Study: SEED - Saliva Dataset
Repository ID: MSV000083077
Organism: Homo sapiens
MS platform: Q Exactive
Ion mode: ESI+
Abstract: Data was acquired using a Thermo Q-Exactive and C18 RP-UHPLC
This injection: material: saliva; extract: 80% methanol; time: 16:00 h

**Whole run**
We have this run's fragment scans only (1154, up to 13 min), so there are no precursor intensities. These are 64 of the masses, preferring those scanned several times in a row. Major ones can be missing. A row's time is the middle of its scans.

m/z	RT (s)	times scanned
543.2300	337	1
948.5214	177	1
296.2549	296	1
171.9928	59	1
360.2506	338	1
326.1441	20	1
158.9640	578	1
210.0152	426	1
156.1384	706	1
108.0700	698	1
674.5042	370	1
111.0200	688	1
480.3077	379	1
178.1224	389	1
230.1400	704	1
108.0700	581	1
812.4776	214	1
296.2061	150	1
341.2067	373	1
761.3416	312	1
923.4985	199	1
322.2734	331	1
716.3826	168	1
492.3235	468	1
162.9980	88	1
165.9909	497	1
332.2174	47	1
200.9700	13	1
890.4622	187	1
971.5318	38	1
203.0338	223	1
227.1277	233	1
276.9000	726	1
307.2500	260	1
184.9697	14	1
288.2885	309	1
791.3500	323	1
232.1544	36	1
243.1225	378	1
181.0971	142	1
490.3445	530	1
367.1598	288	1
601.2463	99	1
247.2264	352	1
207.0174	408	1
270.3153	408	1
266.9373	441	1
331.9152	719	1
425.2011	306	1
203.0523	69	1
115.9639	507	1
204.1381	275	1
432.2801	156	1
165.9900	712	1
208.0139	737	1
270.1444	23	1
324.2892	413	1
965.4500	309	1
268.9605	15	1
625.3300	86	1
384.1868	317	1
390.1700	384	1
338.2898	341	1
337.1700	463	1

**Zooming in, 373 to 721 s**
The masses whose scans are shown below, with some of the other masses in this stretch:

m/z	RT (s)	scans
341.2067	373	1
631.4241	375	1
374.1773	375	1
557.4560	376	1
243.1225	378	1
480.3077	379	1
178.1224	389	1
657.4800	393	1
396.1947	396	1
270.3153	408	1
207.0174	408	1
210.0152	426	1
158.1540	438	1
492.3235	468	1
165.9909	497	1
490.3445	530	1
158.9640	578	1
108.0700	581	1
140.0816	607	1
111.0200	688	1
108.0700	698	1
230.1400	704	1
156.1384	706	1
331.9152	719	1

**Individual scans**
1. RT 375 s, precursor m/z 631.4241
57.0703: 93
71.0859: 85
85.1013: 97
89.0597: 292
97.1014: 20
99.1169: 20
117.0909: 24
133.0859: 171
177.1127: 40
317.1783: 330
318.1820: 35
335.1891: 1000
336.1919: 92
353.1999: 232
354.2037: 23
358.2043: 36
By mass alone: 133.0859 C6H13O3+, 89.0597 C4H9O2+, 85.1013 C6H13+, 71.0859 C5H11+, 57.0703 C4H9+. Commonly read as 133.0859 (polyethylene glycol unit), 89.0597 (polyethylene glycol unit), though other structures fit.

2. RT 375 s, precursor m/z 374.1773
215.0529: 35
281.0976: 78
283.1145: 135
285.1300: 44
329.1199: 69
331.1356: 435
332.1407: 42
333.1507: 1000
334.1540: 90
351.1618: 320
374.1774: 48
Reads as metal adduct ion. Confidence 0.58.

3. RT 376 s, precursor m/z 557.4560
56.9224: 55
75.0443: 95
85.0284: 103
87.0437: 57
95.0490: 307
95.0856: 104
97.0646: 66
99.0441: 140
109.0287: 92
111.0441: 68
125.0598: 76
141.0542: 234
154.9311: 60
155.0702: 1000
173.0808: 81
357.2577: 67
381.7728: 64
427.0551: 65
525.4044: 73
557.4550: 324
Tentative composition C36H61O4+. Confidence 0.65.
Peak assignments:
  557.4550 precursor
  173.0808 C8H13O4+
  155.0702 C8H11O3+
  141.0542 C7H9O3+
  125.0598 C7H9O2+
  111.0441 C6H7O2+
  109.0287 C6H5O2+
  99.0441 C5H7O2+
  97.0646 C6H9O+
  95.0856 C7H11+
  95.0490 C6H7O+
  87.0437 C4H7O2+
  85.0284 C4H5O2+
  75.0443 C3H7O2+

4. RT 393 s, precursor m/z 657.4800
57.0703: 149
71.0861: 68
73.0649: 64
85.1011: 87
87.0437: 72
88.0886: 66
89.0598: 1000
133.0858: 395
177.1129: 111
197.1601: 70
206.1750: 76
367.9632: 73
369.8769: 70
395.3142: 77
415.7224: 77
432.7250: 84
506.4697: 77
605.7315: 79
Tentatively CCCCCCCCCCCOCCOCCOCCOCCOCCOCCOCCOCCOCCOCCOCCO or a related isomer (C33H68O12, [M+H]+). Confidence 0.61. Likely class: Organooxygen compounds.
Peak assignments:
  177.1129 C8H17O4+
  133.0858 C6H13O3+
  89.0598 C4H9O2+
  87.0437 C4H7O2+
  85.1011 C6H13+
  73.0649 C4H9O+
  71.0861 C5H11+
  57.0703 C4H9+

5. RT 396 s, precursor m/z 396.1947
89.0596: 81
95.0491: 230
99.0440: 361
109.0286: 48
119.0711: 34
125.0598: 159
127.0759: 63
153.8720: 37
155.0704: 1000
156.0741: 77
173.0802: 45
Formula candidates: C19H30N3O4S+ 0.35. By mass alone: 155.0704 C8H11O3+, 127.0759 C7H11O2+, 125.0598 C7H9O2+, 95.0491 C6H7O+, 89.0596 C4H9O2+.

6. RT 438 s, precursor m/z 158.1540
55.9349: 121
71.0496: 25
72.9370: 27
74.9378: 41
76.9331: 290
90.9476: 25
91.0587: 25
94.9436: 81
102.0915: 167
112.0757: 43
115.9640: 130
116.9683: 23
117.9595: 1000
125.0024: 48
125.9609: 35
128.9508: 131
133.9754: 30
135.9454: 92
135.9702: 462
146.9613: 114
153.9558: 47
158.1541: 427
Likely formula C9H19NO ([M+H]+, ion C9H20NO+). Some main peaks are unassigned, so the spectrum may be mixed.

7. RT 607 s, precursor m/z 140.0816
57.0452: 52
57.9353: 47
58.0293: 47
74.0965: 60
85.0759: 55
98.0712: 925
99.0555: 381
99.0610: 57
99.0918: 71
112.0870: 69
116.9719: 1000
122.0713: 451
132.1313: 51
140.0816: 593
Composition C6H10N3O+; not identified further. Confidence 1.00.
Peak assignments:
  140.0816 precursor
  122.0713 C6H8N3+ (H2O lost)
  112.0870 C5H10N3+ (CO lost)
  99.0555 C4H7N2O+ (C2H3N lost)
  98.0712 C4H8N3+ (C2H2O lost)
  85.0759 C4H9N2+ (C2HNO lost)
  58.0293 C2H4NO+ (C4H6N2 lost)
  57.0452 C2H5N2+ (C4H5NO lost)

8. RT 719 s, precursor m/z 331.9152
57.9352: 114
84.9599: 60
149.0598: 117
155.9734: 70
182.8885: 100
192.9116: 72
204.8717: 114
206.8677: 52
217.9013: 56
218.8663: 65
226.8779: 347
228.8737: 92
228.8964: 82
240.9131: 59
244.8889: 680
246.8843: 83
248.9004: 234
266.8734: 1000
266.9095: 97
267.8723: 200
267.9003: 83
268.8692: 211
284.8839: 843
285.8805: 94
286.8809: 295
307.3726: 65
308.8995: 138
Reads as inorganic or metal-containing ion. Confidence 0.80.

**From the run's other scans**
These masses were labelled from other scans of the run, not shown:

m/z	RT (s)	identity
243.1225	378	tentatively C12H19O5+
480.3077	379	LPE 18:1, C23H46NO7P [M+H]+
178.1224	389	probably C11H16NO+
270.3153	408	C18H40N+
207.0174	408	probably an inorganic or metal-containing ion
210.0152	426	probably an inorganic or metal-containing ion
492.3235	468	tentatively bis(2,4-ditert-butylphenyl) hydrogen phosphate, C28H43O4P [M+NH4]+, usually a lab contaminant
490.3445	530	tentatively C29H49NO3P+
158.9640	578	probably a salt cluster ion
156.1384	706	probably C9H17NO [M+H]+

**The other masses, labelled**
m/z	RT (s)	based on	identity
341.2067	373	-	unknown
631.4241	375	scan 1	unknown
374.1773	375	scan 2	probably a metal adduct ion
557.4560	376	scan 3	tentatively C36H61O4+
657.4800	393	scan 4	tentatively CCCCCCCCCCCOCCOCCOCCOCCOCCOCCOCCOCCOCCOCCOCCO or an isomer, C33H68O12 [M+H]+, usually a lab contaminant
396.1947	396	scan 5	unknown
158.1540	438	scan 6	probably C9H19NO [M+H]+ (the spectrum may be mixed)
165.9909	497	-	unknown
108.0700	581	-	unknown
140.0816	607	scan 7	C6H10N3O+
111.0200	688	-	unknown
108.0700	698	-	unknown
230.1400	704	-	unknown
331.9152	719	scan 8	probably an inorganic or metal-containing ion